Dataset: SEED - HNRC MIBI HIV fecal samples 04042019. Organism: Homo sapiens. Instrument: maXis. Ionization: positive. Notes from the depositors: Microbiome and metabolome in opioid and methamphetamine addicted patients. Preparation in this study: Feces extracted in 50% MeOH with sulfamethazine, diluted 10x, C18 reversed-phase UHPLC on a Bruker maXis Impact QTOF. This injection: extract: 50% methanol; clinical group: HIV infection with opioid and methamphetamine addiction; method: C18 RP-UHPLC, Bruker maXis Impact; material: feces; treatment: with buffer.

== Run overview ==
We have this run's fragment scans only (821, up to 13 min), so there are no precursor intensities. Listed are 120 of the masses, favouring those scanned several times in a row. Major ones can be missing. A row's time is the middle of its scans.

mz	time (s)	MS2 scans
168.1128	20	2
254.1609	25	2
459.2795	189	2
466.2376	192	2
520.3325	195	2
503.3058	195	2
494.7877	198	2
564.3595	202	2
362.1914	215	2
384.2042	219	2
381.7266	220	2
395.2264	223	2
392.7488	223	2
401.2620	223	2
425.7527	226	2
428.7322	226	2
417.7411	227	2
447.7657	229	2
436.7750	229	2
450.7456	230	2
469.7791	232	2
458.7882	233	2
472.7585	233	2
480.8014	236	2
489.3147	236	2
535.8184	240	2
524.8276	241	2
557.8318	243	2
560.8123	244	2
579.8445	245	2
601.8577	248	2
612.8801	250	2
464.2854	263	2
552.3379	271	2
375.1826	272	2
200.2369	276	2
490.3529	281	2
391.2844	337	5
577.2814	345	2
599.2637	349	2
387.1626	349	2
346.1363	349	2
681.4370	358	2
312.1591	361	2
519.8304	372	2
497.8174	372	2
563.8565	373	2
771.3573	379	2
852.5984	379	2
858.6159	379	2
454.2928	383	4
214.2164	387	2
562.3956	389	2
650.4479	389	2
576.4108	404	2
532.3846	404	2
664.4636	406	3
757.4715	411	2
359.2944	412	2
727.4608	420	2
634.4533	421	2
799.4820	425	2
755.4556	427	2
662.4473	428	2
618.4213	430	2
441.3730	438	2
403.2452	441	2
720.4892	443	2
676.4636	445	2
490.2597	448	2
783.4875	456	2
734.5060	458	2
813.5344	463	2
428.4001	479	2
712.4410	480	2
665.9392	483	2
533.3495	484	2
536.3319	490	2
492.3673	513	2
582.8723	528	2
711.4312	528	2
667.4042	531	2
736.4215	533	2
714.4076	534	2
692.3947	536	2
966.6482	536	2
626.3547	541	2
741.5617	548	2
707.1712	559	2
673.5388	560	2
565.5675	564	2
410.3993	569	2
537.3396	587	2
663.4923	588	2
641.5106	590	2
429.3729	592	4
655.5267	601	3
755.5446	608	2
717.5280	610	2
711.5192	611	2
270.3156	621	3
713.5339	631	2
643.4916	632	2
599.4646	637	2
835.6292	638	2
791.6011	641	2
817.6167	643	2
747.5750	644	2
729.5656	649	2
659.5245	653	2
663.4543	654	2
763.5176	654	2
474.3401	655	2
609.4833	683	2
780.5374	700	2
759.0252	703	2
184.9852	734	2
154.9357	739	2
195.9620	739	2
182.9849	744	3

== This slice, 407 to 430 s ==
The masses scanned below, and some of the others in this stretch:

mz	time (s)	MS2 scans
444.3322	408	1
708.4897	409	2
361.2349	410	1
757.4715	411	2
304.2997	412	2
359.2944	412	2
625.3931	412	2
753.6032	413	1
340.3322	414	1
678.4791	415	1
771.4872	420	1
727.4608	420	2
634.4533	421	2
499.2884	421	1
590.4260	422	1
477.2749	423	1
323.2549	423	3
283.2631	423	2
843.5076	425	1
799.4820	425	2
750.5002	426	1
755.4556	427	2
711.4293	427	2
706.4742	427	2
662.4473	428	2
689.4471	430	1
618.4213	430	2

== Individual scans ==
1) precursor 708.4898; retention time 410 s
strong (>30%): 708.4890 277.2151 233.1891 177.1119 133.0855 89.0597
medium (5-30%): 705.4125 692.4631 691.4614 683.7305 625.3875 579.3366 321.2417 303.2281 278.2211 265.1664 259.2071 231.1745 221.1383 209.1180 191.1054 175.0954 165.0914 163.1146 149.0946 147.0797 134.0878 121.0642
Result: C36H70NO12+; most likely C36H66O12 as [M+NH4]+. No structure assigned. Estimated probability 0.87.
Peak assignments: 89.0597 C4H9O2+; 121.0642 C8H9O+; 133.0855 C6H13O3+; 147.0797 C10H11O+; 165.0914 C10H13O2+; 175.0954 C8H15O4+; 177.1119 C8H17O4+; 221.1383 C10H21O5+; 231.1745 C16H23O+; 233.1891 C16H25O+; 277.2151 C18H29O2+; 321.2417 C20H33O3+; 579.3366 C28H51O12+; 691.4614 C36H67O12+; 708.4890 C36H70NO12+ precursor
Ranked candidates for C36H66O12 [M+NH4]+: Octoxynol-11, CC(C)(C)CC(C)(C)c1ccc(OCCOCCOCCOCCOCCOCCOCCOCCOCCOCCOCCO)cc1 44%; CCCCCCCCc1ccc(OCCOCCOCCOCCOCCOCCOCCOCCOCCOCCOCCO)cc1 20%; other 36%

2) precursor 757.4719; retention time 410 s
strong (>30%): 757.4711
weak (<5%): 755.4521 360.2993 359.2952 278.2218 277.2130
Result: Tentative composition C38H70NaO13+. Another ion of the same compound would help confirm this. Estimated probability 0.61.
Peak assignments: 277.2130 C16H30NaO2+; 359.2952 C24H39O2+; 757.4711 C38H70NaO13+ precursor

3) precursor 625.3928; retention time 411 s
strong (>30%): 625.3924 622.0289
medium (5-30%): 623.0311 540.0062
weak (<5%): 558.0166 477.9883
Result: Tentative composition C32H58NaO10+. Another ion of the same compound would help confirm this. Some main peaks are unassigned, so the spectrum may be mixed.

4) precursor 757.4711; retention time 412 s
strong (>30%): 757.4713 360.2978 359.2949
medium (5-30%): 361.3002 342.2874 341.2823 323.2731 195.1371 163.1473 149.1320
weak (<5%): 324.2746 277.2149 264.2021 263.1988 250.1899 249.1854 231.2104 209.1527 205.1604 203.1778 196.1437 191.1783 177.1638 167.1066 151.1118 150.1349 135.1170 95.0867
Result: C38H70NaO13+; most likely C38H70O13 as [M+Na]+. No structure assigned. Another ion of the same compound would help confirm this. Estimated probability 0.74.
Peak assignments: 135.1170 C10H15+; 149.1320 C11H17+; 151.1118 C10H15O+; 163.1473 C12H19+; 167.1066 C10H15O2+; 177.1638 C13H21+; 191.1783 C14H23+; 195.1371 C12H19O2+; 209.1527 C13H21O2+; 231.2104 C17H27+; 249.1854 C16H25O2+; 263.1988 C15H28NaO2+; 277.2149 C18H29O2+; 323.2731 C24H35+; 359.2949 C24H39O2+; 757.4713 C38H70NaO13+ precursor

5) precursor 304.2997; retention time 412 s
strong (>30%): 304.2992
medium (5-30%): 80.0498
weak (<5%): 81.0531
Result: [M]+ of C21H38N: Cetylpyridinium, CCCCCCCCCCCCCCCC[n+]1ccccc1, or an isomer much like it. Estimated probability 0.91.
Peak assignments: 80.0498 C5H6N+; 304.2992 C21H38N+ precursor

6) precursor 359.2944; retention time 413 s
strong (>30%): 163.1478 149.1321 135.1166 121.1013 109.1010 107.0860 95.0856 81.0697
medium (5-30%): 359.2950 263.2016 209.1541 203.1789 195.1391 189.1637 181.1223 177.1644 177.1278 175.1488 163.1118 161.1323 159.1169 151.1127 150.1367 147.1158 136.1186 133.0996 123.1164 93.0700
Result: [M+H-H2O]+ of C24H40O3; best candidate, uncertain: Lithocholic acid, CC(CCC(=O)O)C1CCC2C3CCC4CC(O)CCC4(C)C3CCC12C. Estimated probability 0.60.
Peak assignments: 81.0697 C6H9+; 93.0700 C7H9+; 95.0856 C7H11+; 107.0860 C8H11+; 109.1010 C8H13+; 121.1013 C9H13+; 123.1164 C9H15+; 135.1166 C10H15+; 147.1158 C11H15+; 149.1321 C11H17+; 159.1169 C12H15+; 161.1323 C12H17+; 163.1118 C11H15O+; 163.1478 C12H19+; 175.1488 C13H19+; 177.1278 C12H17O+; 177.1644 C13H21+; 181.1223 C11H17O2+; 189.1637 C14H21+; 203.1789 C15H23+; 209.1541 C13H21O2+; 359.2950 C24H39O2+ precursor
Ranked candidates for C24H40O3 [M+H-H2O]+: Lithocholic acid, CC(CCC(=O)O)C1CCC2C3CCC4CC(O)CCC4(C)C3CCC12C 60%; CC(CCC(=O)O)C1CCC2C3CCC4CCCC(O)C4(C)C3CCC12C 4%; 7alpha-Hydroxy-5beta-cholan-24-oic Acid, CC(CCC(=O)O)C1CCC2C3C(O)CC4CCCCC4(C)C3CCC12C 3%; other 33%

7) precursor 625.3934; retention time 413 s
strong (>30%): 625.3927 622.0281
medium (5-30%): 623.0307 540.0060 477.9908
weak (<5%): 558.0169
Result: Tentative composition C32H58NaO10+. Another ion of the same compound would help confirm this. Some main peaks are unassigned, so the spectrum may be mixed.

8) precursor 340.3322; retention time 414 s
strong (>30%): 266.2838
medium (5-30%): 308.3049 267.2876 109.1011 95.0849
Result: Candidate ion formulas, none certain: C20H42N3O+ 0.79. Top candidate: [M+H]+ of C20H41N3O. If C20H42N3O+: assigned product ions: 308.3049 C19H38N3+, 266.2838 C18H36N+, 109.1011 C8H13+, 95.0849 C7H11+.

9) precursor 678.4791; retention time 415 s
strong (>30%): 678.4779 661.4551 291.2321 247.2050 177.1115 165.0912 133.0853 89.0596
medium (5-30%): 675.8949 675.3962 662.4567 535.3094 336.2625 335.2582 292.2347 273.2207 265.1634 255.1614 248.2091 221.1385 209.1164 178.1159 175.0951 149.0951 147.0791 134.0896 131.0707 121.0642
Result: [M+NH4]+ of C35H64O11; a weak lead is CCCCCCCCCc1ccc(OCCOCCOCCOCCOCCOCCOCCOCCOCCOCCO)cc1 or something close to it. Estimated probability 0.51.
Peak assignments: 89.0596 C4H9O2+; 121.0642 C8H9O+; 131.0707 C6H11O3+; 133.0853 C6H13O3+; 149.0951 C10H13O+; 165.0912 C10H13O2+; 177.1115 C8H17O4+; 209.1164 C12H17O3+; 221.1385 C10H21O5+; 247.2050 C17H27O+; 265.1634 C12H25O6+; 273.2207 C19H29O+; 291.2321 C19H31O2+; 335.2582 C21H35O3+; 535.3094 C26H47O11+; 678.4779 C35H68NO11+ precursor
Ranked candidates for C35H64O11 [M+NH4]+: CCCCCCCCCc1ccc(OCCOCCOCCOCCOCCOCCOCCOCCOCCOCCO)cc1 27%; CCCCCCC(C)(C)c1ccc(OCCOCCOCCOCCOCCOCCOCCOCCOCCOCCO)cc1 16%; CC(C)CC(C)CC(C)c1ccc(OCCOCCOCCOCCOCCOCCOCCOCCOCCOCCO)cc1 4%; other 53%

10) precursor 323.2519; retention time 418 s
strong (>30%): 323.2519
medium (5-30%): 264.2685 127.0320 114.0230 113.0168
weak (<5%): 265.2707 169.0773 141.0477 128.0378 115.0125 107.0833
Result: Candidate ion formulas, none certain: C19H35N2S+ 0.65. If C19H35N2S+: fragments: 264.2685 C18H34N+, 141.0477 C6H9N2S+, 127.0320 C5H7N2S+, 113.0168 C4H5N2S+.

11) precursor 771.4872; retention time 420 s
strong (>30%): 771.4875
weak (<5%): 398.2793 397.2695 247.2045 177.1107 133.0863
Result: Tentative composition C39H72NaO13+. Another ion of the same compound would help confirm this. Estimated probability 0.53.
Peak assignments: 133.0863 C6H13O3+; 247.2045 C17H27O+; 771.4875 C39H72NaO13+ precursor

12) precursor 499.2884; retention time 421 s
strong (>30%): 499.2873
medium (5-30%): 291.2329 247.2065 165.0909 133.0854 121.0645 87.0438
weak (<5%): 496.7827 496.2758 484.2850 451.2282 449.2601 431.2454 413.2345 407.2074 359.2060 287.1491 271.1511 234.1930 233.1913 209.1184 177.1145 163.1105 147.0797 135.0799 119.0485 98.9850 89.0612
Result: Small ions: 135.0799 C9H11O+, 121.0645 C8H9O+, 87.0438 C4H7O2+.

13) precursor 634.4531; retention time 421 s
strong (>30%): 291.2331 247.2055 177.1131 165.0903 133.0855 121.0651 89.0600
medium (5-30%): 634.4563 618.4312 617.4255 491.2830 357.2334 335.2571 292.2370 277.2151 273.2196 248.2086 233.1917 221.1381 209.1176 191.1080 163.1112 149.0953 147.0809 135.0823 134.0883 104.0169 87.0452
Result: [M+NH4]+ of C33H60O10; best candidate, uncertain: Nonoxynol-9, CCCCCCCCCc1ccc(OCCOCCOCCOCCOCCOCCOCCOCCOCCO)cc1. Estimated probability 0.53.
Peak assignments: 89.0600 C4H9O2+; 121.0651 C8H9O+; 133.0855 C6H13O3+; 147.0809 C10H11O+; 149.0953 C10H13O+; 163.1112 C11H15O+; 165.0903 C10H13O2+; 209.1176 C12H17O3+; 221.1381 C10H21O5+; 247.2055 C17H27O+; 277.2151 C18H29O2+; 335.2571 C21H35O3+; 491.2830 C24H43O10+; 617.4255 C33H61O10+; 634.4563 C33H64NO10+ precursor
Ranked candidates for C33H60O10 [M+NH4]+: Nonoxynol-9, CCCCCCCCCc1ccc(OCCOCCOCCOCCOCCOCCOCCOCCOCCO)cc1 53%; CCC(C)CCC(CC)c1ccc(OCCOCCOCCOCCOCCOCCOCCOCCOCCO)cc1 7%; CCC(C)CC(C)(CC)c1ccc(OCCOCCOCCOCCOCCOCCOCCOCCOCCO)cc1 6%; CCCCCCC(C)(C)c1ccc(OCCOCCOCCOCCOCCOCCOCCOCCOCCO)cc1 5%; other 29%

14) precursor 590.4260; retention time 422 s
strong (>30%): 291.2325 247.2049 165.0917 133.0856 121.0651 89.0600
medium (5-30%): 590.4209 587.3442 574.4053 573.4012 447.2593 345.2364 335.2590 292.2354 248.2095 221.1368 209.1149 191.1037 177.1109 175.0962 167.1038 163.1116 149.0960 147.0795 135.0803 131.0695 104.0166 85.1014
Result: [M+NH4]+ of C31H56O9; a weak lead is CCCCCCCCCc1ccc(OCCOCCOCCOCCOCCOCCOCCOCCO)cc1 or something close to it. Estimated probability 0.52. Likely class: Phenol ethers.
Peak assignments: 85.1014 C6H13+; 121.0651 C8H9O+; 131.0695 C6H11O3+; 135.0803 C9H11O+; 147.0795 C10H11O+; 149.0960 C10H13O+; 163.1116 C11H15O+; 165.0917 C10H13O2+; 175.0962 C8H15O4+; 247.2049 C17H27O+; 291.2325 C19H31O2+; 447.2593 C22H39O9+; 573.4012 C31H57O9+; 590.4209 C31H60NO9+ precursor
Ranked candidates for C31H56O9 [M+NH4]+: CCCCCCCCCc1ccc(OCCOCCOCCOCCOCCOCCOCCOCCO)cc1 30%; CCCCCCC(C)(C)c1ccc(OCCOCCOCCOCCOCCOCCOCCOCCO)cc1 20%; other 50%

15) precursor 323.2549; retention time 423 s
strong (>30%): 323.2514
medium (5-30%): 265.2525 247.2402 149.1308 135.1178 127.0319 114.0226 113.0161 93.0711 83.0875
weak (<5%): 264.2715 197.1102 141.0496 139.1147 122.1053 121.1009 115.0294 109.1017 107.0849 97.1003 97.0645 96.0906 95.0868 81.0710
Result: Small ions: 121.1009 C9H13+, 107.0849 C8H11+, 97.0645 C6H9O+.

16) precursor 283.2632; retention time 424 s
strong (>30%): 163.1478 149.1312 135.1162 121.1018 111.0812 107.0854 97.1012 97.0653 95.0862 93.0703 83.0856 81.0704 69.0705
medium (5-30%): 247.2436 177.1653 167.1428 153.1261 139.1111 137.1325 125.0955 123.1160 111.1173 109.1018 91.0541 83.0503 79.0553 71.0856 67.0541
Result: C18H35O2+; most likely C18H34O2 as [M+H]+. No structure assigned. Estimated probability 0.86.
Peak assignments: 67.0541 C5H7+; 69.0705 C5H9+; 71.0856 C5H11+; 81.0704 C6H9+; 83.0856 C6H11+; 91.0541 C7H7+; 93.0703 C7H9+; 95.0862 C7H11+; 97.0653 C6H9O+; 97.1012 C7H13+; 107.0854 C8H11+; 109.1018 C8H13+; 111.0812 C7H11O+; 111.1173 C8H15+; 121.1018 C9H13+; 123.1160 C9H15+; 125.0955 C8H13O+; 135.1162 C10H15+; 137.1325 C10H17+; 139.1111 C9H15O+; 167.1428 C11H19O+

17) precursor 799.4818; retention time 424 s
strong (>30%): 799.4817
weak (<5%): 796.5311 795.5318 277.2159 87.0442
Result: The ion is C40H72NaO14+. Another ion of the same compound would help confirm this.

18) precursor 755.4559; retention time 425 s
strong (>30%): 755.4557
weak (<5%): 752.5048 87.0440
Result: The ion is C38H68NaO13+. Another ion of the same compound would help confirm this.

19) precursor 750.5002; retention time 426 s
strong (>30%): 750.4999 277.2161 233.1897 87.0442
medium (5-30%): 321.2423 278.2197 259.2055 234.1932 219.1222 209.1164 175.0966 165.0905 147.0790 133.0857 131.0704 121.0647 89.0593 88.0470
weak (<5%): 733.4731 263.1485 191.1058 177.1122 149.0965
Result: [M+NH4]+ of C38H68O13; a weak lead is CCCCCCCCc1ccc(OCCOCCOCCOCCOCCOCCOCCOCCOCCOCCOCCOC(C)=O)cc1 or something close to it. Estimated probability 0.51.
Peak assignments: 87.0442 C4H7O2+; 89.0593 C4H9O2+; 121.0647 C8H9O+; 131.0704 C6H11O3+; 133.0857 C6H13O3+; 149.0965 C10H13O+; 165.0905 C10H13O2+; 175.0966 C8H15O4+; 177.1122 C8H17O4+; 191.1058 C12H15O2+; 209.1164 C12H17O3+; 219.1222 C10H19O5+; 233.1897 C16H25O+; 259.2055 C18H27O+; 263.1485 C12H23O6+; 277.2161 C18H29O2+; 321.2423 C20H33O3+; 733.4731 C38H69O13+; 750.4999 C38H72NO13+ precursor

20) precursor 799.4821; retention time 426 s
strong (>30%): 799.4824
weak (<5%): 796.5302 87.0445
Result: The ion is C40H72NaO14+. Another ion of the same compound would help confirm this.

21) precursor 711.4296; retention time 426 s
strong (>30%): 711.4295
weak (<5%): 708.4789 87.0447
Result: Tentative composition C36H64NaO12+. Another ion of the same compound would help confirm this.

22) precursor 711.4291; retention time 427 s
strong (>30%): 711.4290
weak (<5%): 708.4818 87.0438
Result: Tentative composition C36H64NaO12+. Another ion of the same compound would help confirm this.

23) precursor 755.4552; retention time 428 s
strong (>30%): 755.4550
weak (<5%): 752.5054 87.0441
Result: Comes out with scan 19, and the two masses fit one molecule, C38H68O13, as [M+NH4]+ there and [M+Na]+ here. That would make the ion C38H68NaO13+.

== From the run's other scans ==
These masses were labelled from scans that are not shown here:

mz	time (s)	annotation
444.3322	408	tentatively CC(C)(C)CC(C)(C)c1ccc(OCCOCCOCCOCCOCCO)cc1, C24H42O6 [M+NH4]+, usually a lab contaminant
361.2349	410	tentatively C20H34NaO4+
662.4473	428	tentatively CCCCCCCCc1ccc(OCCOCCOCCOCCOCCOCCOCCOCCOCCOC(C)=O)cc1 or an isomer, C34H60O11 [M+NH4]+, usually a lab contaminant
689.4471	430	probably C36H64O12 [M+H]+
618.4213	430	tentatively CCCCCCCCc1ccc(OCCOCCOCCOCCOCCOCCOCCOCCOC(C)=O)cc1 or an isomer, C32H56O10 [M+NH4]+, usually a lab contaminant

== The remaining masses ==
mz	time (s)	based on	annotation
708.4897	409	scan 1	probably C36H66O12 [M+NH4]+, in a PEG-type series, so probably a contaminant
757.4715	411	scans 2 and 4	probably C38H70O13 [M+Na]+
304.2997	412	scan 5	Cetylpyridinium or an isomer, C21H38N [M]+, usually a lab contaminant
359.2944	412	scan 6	tentatively Lithocholic acid, C24H40O3 [M+H-H2O]+
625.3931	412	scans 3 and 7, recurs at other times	tentatively C32H58NaO10+ (the spectrum may be mixed) (perhaps background, or a peak's tail)
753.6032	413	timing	probably [2M+H]+ of the molecule that gives 359.2944 (tentatively Lithocholic acid)
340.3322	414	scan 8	unlabelled
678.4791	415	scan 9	tentatively CCCCCCCCCc1ccc(OCCOCCOCCOCCOCCOCCOCCOCCOCCOCCO)cc1 or an isomer, C35H64O11 [M+NH4]+, usually a lab contaminant
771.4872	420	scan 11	tentatively C39H72NaO13+
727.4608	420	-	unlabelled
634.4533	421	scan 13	tentatively Nonoxynol-9, C33H60O10 [M+NH4]+, usually a lab contaminant
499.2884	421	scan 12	unlabelled
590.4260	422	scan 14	tentatively CCCCCCCCCc1ccc(OCCOCCOCCOCCOCCOCCOCCOCCO)cc1 or an isomer, C31H56O9 [M+NH4]+, usually a lab contaminant
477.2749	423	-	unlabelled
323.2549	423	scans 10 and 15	unlabelled
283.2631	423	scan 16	probably C18H34O2 [M+H]+
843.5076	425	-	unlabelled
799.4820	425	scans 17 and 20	probably C40H72NaO14+
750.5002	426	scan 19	tentatively CCCCCCCCc1ccc(OCCOCCOCCOCCOCCOCCOCCOCCOCCOCCOCCOC(C)=O)cc1 or an isomer, C38H68O13 [M+NH4]+, usually a lab contaminant
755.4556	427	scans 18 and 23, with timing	probably [M+Na]+ of the molecule that gives 750.5002 (C38H68O13), usually a lab contaminant
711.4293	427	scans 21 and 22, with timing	probably [M+Na]+ of the molecule that gives 689.4471 (C36H64O12)
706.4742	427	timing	probably [M+NH4]+ of the molecule that gives 689.4471 (C36H64O12)

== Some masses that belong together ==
- At 412 s, 2 masses probably come from one molecule, tentatively Lithocholic acid (C24H40O3): 359.2944 [M+H-H2O]+ and 753.6032 [2M+H]+.
- At 426 s, 2 masses probably come from one molecule, tentatively CCCCCCCCc1ccc(OCCOCCOCCOCCOCCOCCOCCOCCOCCOCCOCCOC(C)=O)cc1 or an isomer (C38H68O13), usually a lab contaminant: 750.5002 [M+NH4]+ and 755.4556 [M+Na]+.
- At 430 s, 3 masses probably come from one molecule, C36H64O12: 689.4471 [M+H]+, 711.4293 [M+Na]+ and 706.4742 [M+NH4]+.